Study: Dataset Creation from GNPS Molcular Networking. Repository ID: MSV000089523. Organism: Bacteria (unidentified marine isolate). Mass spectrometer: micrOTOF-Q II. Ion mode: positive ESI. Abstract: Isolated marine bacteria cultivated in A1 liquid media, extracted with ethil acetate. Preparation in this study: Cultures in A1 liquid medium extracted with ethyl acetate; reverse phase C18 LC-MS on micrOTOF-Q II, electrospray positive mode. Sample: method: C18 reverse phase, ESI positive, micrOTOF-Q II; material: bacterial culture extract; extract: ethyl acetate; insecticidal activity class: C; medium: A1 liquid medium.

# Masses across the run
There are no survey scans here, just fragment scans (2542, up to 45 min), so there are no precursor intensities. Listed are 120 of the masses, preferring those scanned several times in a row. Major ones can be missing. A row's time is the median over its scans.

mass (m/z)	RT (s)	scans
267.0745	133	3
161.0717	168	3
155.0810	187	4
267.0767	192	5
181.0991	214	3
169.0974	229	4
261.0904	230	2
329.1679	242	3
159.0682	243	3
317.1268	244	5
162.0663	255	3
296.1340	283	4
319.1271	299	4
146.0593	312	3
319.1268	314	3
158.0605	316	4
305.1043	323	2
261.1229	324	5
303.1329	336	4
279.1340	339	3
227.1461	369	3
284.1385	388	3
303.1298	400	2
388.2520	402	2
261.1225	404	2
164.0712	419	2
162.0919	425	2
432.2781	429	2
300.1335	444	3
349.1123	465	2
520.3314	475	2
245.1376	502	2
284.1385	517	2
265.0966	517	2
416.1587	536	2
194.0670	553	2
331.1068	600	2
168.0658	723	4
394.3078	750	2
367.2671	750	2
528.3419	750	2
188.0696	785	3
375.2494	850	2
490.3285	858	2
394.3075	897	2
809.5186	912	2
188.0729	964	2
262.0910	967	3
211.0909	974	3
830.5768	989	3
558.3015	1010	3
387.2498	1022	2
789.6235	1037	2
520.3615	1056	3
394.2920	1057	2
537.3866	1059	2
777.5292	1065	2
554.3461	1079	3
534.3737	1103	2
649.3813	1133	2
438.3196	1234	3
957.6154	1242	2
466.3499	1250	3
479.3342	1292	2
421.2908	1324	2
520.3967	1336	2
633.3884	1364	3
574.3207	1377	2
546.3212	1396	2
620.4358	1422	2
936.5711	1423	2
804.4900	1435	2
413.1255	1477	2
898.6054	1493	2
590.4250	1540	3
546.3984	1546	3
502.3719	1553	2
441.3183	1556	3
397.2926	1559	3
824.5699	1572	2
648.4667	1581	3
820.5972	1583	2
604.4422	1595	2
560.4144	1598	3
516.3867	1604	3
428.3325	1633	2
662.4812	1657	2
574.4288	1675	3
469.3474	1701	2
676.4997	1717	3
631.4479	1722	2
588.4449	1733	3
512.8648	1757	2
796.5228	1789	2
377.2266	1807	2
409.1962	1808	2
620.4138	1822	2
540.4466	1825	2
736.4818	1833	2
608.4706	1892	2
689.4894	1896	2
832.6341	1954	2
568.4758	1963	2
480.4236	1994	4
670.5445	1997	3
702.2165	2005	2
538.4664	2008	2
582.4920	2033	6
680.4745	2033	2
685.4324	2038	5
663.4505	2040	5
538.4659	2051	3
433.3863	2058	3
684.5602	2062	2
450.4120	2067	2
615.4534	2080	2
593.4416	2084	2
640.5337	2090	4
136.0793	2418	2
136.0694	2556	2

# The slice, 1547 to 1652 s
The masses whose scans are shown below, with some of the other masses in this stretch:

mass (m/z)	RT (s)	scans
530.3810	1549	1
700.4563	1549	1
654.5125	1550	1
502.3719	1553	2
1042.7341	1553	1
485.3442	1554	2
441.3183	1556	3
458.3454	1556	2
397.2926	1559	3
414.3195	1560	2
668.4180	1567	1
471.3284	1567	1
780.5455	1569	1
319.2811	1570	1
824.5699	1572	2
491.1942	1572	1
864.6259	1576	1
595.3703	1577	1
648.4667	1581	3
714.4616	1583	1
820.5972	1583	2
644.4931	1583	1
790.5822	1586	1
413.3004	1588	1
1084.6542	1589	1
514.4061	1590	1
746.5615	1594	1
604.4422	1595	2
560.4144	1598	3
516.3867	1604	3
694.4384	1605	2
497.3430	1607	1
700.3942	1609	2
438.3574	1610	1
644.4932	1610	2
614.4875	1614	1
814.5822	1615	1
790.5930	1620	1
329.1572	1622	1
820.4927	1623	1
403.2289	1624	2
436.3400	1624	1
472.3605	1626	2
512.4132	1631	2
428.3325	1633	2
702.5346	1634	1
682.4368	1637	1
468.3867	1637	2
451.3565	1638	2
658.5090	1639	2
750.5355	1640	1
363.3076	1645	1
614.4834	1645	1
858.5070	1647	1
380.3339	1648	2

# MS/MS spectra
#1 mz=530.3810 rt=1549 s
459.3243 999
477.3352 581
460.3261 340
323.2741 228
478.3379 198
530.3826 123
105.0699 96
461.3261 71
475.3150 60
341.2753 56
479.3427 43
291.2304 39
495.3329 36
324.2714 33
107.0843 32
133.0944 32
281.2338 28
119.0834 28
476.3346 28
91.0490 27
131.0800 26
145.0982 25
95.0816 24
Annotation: Tentative formulas, best first: C27H52N3O7+ 0.11.

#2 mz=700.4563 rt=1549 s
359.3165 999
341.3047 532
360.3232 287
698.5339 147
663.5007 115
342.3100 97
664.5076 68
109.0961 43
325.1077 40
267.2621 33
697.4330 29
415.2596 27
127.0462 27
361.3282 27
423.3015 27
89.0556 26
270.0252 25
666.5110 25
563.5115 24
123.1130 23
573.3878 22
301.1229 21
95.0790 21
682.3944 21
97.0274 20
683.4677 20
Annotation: Tentative formulas, best first: C44H62NO6+ 0.15.

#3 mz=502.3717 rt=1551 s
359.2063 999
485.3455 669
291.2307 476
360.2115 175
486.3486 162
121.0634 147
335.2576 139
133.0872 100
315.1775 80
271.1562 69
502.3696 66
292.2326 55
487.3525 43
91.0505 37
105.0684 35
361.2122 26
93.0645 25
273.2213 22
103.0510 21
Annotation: Ion C27H52NO7+, likely [M+NH4]+ of C27H48O7; structure open. (p = 0.95).
Assigned peaks: 121.0634 = C8H9O+ | 315.1775 = C16H27O6+ | 359.2063 = C18H31O7+ | 485.3455 = C27H49O7+ | 502.3696 = C27H52NO7+ precursor
Chance of each structure for C27H48O7 [M+NH4]+: CCCCCCC(C)(C)c1ccc(OCCOCCOCCOCCOCCOCCO)cc1: 0.16 | CCCCCCCCCc1ccc(OCCOCCOCCOCCOCCOCCO)cc1: 0.04 | not listed: 0.80

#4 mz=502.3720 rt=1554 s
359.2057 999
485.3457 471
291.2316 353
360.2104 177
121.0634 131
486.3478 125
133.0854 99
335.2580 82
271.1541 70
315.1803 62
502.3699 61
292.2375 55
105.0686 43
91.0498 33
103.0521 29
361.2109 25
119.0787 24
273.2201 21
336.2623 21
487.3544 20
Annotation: Ion C27H52NO7+, likely [M+NH4]+ of C27H48O7; structure open. (p = 0.95).
Assigned peaks: 105.0686 = C8H9+ | 121.0634 = C8H9O+ | 271.1541 = C14H23O5+ | 315.1803 = C16H27O6+ | 359.2057 = C18H31O7+ | 485.3457 = C27H49O7+ | 502.3699 = C27H52NO7+ precursor
Chance of each structure for C27H48O7 [M+NH4]+: CCCCCCC(C)(C)c1ccc(OCCOCCOCCOCCOCCOCCO)cc1: 0.16 | CCCCCCCCCc1ccc(OCCOCCOCCOCCOCCOCCO)cc1: 0.04 | not listed: 0.80

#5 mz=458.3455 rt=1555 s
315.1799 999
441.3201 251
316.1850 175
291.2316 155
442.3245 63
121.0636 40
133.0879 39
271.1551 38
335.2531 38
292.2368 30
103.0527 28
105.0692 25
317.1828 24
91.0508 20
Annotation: Ion C25H48NO6+, likely [M+NH4]+ of C25H44O6; structure open. (p = 0.93).
Assigned peaks: 121.0636 = C8H9O+ | 315.1799 = C16H27O6+ | 441.3201 = C25H45O6+
Chance of each structure for C25H44O6 [M+NH4]+: CCCCCCC(C)(C)c1ccc(OCCOCCOCCOCCOCCO)cc1: 0.26 | CCCCCCCCCc1ccc(OCCOCCOCCOCCOCCO)cc1: 0.11 | CCCCCC(C)(CC)c1ccc(OCCOCCOCCOCCOCCO)cc1: 0.04 | not listed: 0.59

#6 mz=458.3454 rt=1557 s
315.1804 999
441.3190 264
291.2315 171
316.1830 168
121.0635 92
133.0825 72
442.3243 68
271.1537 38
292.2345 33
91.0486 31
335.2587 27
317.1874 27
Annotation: Ion C25H48NO6+, likely [M+NH4]+ of C25H44O6; structure open. (p = 0.93).
Assigned peaks: 121.0635 = C8H9O+ | 315.1804 = C16H27O6+ | 441.3190 = C25H45O6+
Chance of each structure for C25H44O6 [M+NH4]+: CCCCCCC(C)(C)c1ccc(OCCOCCOCCOCCOCCO)cc1: 0.26 | CCCCCCCCCc1ccc(OCCOCCOCCOCCOCCO)cc1: 0.11 | CCCCCC(C)(CC)c1ccc(OCCOCCOCCOCCOCCO)cc1: 0.04 | not listed: 0.59

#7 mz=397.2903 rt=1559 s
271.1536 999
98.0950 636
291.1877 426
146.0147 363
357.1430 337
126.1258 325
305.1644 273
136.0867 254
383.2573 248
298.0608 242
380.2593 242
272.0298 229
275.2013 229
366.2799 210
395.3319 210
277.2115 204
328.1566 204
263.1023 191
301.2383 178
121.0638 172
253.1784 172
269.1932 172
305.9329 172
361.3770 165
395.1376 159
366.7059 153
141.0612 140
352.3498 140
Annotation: Mass differences fit NH3 to 380.2593. Low-mass fragments fit 126.1258 C8H16N+, 98.0950 C6H12N+.

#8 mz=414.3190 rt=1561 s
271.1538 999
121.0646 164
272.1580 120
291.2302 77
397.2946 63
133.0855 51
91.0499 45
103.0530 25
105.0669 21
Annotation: [M+NH4]+ of C23H40O5; a weak lead is CCCCCCC(C)(C)c1ccc(OCCOCCOCCOCCO)cc1 or something close to it. (p = 0.51).
Assigned peaks: 121.0646 = C8H9O+ | 271.1538 = C14H23O5+ | 397.2946 = C23H41O5+
Chance of each structure for C23H40O5 [M+NH4]+: CCCCCCC(C)(C)c1ccc(OCCOCCOCCOCCO)cc1: 0.41 | not listed: 0.59

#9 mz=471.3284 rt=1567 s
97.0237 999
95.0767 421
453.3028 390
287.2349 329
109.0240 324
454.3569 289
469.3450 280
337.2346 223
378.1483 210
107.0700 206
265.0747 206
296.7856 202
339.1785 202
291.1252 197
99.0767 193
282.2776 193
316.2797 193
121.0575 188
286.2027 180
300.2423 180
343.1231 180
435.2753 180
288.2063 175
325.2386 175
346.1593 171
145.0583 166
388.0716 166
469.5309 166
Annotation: Low-mass fragments fit 145.0583 C5H9N2O3+.

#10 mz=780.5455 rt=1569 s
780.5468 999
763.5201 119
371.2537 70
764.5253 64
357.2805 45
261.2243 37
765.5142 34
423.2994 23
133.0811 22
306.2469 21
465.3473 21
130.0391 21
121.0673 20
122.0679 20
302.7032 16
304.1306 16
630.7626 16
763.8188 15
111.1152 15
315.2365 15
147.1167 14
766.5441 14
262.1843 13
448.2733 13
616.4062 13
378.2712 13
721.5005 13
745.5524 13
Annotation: Mass differences fit NH3 to 763.5201. Low-mass fragments fit 111.1152 C8H15+.

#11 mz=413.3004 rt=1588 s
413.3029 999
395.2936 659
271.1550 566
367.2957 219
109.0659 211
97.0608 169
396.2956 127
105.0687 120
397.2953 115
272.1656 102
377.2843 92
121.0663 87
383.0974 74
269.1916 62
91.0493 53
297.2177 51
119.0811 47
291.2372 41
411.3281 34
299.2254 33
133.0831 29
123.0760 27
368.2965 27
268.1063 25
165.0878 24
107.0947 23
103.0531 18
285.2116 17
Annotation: Mass differences fit CH2O2 to 367.2957. Low-mass fragments fit 109.0659 C7H9O+.

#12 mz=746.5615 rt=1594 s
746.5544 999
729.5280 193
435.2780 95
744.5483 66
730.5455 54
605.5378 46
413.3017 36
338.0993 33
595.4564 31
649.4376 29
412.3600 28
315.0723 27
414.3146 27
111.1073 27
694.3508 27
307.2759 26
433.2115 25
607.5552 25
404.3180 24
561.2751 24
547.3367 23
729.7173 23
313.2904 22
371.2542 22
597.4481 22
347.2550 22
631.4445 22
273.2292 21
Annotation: Mass differences fit NH3 to 729.5280, C2H8NO4P to 605.5378.

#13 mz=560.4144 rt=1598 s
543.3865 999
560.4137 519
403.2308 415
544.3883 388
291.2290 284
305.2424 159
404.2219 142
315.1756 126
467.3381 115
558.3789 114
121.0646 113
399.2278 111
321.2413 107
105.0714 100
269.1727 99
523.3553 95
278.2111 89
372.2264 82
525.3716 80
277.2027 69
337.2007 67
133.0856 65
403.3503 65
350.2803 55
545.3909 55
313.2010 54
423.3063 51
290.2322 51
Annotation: The ion is C30H58NO8+. (p = 0.94).
Assigned peaks: 121.0646 = C8H9O+ | 269.1727 = C15H25O4+ | 278.2111 = C17H28NO2+ | 290.2322 = C15H32NO4+ | 291.2290 = C19H31O2+ | 305.2424 = C20H33O2+ | 313.2010 = C17H29O5+ | 315.1756 = C16H27O6+ | 403.2308 = C20H35O8+ | 404.2219 = C19H34NO8+ | 467.3381 = C27H47O6+ | 525.3716 = C30H53O7+ | 543.3865 = C30H55O8+ | 560.4137 = C30H58NO8+ precursor

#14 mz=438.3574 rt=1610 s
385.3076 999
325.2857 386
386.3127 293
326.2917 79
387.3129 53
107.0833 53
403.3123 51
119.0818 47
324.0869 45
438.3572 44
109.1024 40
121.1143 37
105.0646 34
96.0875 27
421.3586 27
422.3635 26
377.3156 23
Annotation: Ion C26H48NO4+, likely [M+NH4]+ of C26H44O4; structure open. (p = 0.89). Class: Steroids and steroid derivatives.
Assigned peaks: 107.0833 = C8H11+ | 109.1024 = C8H13+ | 325.2857 = C24H37+ | 385.3076 = C26H41O2+ | 438.3572 = C26H48NO4+ precursor

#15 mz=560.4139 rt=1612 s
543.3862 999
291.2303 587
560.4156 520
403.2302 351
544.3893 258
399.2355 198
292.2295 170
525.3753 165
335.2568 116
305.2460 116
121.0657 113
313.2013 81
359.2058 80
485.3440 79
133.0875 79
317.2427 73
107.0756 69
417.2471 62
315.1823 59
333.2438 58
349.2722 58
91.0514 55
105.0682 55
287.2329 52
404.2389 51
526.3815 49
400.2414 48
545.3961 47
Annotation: Ion C30H58NO8+, likely [M+NH4]+ of C30H54O8; structure open. (p = 0.93).
Assigned peaks: 105.0682 = C8H9+ | 121.0657 = C8H9O+ | 287.2329 = C20H31O+ | 291.2303 = C19H31O2+ | 305.2460 = C20H33O2+ | 313.2013 = C17H29O5+ | 315.1823 = C16H27O6+ | 359.2058 = C18H31O7+ | 403.2302 = C20H35O8+ | 417.2471 = C21H37O8+ | 485.3440 = C27H49O7+ | 525.3753 = C30H53O7+ | 543.3862 = C30H55O8+ | 560.4156 = C30H58NO8+ precursor

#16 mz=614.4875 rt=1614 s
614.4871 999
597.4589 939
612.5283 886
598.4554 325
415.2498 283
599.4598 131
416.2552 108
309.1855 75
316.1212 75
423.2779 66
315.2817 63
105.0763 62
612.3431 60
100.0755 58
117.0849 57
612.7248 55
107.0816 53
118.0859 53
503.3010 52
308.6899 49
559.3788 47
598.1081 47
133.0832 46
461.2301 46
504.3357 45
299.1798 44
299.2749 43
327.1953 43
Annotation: Mass differences fit NH3 to 597.4589. Low-mass fragments fit 118.0859 C5H12NO2+.

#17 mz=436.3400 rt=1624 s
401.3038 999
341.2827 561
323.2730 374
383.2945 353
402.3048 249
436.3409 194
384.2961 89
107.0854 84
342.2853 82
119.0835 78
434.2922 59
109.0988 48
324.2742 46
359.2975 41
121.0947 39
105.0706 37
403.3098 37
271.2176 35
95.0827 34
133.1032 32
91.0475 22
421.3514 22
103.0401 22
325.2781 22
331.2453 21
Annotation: Best ion formula, uncertain: C26H46NO4+. (p = 0.63).
Assigned peaks: 107.0854 = C8H11+ | 109.0988 = C8H13+ | 119.0835 = C9H11+ | 323.2730 = C24H35+ | 341.2827 = C24H37O+ | 383.2945 = C26H39O2+ | 401.3038 = C26H41O3+ | 436.3409 = C26H46NO4+ precursor

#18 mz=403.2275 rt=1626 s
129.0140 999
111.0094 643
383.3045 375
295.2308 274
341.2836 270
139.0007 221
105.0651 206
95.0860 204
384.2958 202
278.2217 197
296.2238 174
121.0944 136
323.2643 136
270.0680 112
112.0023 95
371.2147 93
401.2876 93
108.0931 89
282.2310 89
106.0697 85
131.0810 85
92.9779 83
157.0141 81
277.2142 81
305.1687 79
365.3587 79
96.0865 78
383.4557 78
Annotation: Low-mass fragments fit 112.0023 C4H2NO3+, 95.0860 C7H11+.

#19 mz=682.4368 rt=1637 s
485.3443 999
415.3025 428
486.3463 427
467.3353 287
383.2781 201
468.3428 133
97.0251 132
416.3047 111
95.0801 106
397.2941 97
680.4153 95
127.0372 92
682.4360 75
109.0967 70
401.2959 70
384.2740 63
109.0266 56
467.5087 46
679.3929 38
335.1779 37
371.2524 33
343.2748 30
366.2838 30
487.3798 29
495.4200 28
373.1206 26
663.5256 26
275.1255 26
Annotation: Tentative formulas, best first: C35H66NNaO8P+ 0.20.

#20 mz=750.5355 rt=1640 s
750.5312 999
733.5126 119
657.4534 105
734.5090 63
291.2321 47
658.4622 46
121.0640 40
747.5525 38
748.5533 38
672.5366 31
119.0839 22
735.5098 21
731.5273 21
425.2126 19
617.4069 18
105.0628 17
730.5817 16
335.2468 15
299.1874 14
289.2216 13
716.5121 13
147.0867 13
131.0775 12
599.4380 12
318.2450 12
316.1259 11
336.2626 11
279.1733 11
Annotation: No annotation.

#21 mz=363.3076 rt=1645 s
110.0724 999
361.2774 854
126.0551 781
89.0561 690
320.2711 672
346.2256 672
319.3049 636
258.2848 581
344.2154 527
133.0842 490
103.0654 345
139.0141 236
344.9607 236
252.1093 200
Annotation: Best ion formula, uncertain: C20H43O5+. This ion alone may not settle the call. Some main peaks are unassigned, so the spectrum may be mixed.

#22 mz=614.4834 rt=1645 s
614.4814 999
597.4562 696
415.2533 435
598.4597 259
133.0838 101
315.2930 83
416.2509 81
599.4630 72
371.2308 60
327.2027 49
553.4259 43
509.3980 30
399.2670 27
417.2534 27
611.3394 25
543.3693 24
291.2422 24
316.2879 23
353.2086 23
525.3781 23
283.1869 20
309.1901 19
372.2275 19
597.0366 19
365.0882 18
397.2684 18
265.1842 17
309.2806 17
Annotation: Ion C31H68NO10+, likely [M+NH4]+ of C31H64O10; structure open. (p = 0.93). Class: Organooxygen compounds.
Assigned peaks: 133.0838 = C6H13O3+ | 415.2533 = C18H39O10+ | 416.2509 = C17H38NO10+ | 509.3980 = C27H57O8+ | 553.4259 = C29H61O9+ | 597.4562 = C31H65O10+ | 614.4814 = C31H68NO10+ precursor

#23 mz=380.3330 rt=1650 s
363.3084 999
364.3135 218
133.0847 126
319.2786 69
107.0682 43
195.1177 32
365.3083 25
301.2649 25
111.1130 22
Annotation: Tentative formulas, best first: C24H46NS+ 0.09.

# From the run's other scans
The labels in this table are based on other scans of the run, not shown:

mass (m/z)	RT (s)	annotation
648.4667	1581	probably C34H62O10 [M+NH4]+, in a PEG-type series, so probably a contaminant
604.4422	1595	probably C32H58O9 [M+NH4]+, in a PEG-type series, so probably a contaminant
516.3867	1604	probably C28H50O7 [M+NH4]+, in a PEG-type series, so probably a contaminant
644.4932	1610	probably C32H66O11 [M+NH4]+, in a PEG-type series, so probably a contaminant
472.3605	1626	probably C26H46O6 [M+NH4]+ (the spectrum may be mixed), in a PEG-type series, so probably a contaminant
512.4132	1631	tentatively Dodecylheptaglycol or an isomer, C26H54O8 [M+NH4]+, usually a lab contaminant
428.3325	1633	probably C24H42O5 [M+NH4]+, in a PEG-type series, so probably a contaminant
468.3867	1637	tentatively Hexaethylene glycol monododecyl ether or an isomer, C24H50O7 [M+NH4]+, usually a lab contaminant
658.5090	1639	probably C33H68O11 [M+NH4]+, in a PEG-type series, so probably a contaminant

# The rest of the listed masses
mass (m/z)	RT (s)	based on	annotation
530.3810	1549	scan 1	unknown
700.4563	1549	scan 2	unknown
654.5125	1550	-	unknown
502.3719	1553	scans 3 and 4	probably C27H48O7 [M+NH4]+, in a PEG-type series, so probably a contaminant
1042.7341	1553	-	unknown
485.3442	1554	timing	probably [M+H]+ of the molecule that gives 502.3719 (C27H48O7), in a PEG-type series, so probably a contaminant
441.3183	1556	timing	probably [M+H]+ of the molecule that gives 458.3454 (C25H44O6), in a PEG-type series, so probably a contaminant
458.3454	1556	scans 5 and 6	probably C25H44O6 [M+NH4]+, in a PEG-type series, so probably a contaminant
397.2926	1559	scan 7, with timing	probably [M+H]+ of the molecule that gives 414.3195 (tentatively CCCCCCC(C)(C)c1ccc(OCCOCCOCCOCCO)cc1 or an isomer), usually a lab contaminant
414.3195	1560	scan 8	tentatively CCCCCCC(C)(C)c1ccc(OCCOCCOCCOCCO)cc1 or an isomer, C23H40O5 [M+NH4]+, usually a lab contaminant
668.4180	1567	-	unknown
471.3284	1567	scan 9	unknown
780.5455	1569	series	likely an ethoxylated polymer, one of a series 44.026 Da apart in neutral mass
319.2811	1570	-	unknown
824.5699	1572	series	likely an ethoxylated polymer, one of a series 44.026 Da apart in neutral mass
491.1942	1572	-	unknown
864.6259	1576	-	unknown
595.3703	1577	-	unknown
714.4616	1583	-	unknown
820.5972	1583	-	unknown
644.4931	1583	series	likely an ethoxylated polymer, one of a series 44.026 Da apart in neutral mass
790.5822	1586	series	likely an ethoxylated polymer, one of a series 44.026 Da apart in neutral mass
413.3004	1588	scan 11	unknown
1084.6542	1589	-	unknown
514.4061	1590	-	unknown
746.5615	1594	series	likely an ethoxylated polymer, one of a series 44.026 Da apart in neutral mass
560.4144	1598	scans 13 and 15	probably C30H54O8 [M+NH4]+, in a PEG-type series, so probably a contaminant
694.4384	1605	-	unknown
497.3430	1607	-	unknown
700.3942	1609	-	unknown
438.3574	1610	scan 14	probably C26H44O4 [M+NH4]+
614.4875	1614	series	likely an ethoxylated polymer, one of a series 44.026 Da apart in neutral mass
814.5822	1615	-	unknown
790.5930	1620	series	likely an ethoxylated polymer, one of a series 44.026 Da apart in neutral mass
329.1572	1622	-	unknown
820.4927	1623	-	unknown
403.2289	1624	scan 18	unknown
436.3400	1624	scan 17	tentatively C26H46NO4+
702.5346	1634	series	likely an ethoxylated polymer, one of a series 44.026 Da apart in neutral mass
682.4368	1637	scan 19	unknown
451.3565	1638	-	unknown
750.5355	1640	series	likely an ethoxylated polymer, one of a series 44.026 Da apart in neutral mass
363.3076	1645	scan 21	tentatively C20H43O5+ (the spectrum may be mixed)
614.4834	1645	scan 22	probably C31H64O10 [M+NH4]+, in a PEG-type series, so probably a contaminant
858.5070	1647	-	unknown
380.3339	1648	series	likely an ethoxylated polymer, one of a series 44.026 Da apart in neutral mass

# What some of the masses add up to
- At 1553 s, 2 masses probably come from one molecule, C27H48O7, in a PEG-type series, so probably a contaminant: 502.3719 [M+NH4]+ and 485.3442 [M+H]+.
- At 1556 s, 2 masses probably come from one molecule, C25H44O6, in a PEG-type series, so probably a contaminant: 458.3454 [M+NH4]+ and 441.3183 [M+H]+.
- At 1560 s, 2 masses probably come from one molecule, tentatively CCCCCCC(C)(C)c1ccc(OCCOCCOCCOCCO)cc1 or an isomer (C23H40O5), usually a lab contaminant: 414.3195 [M+NH4]+ and 397.2926 [M+H]+.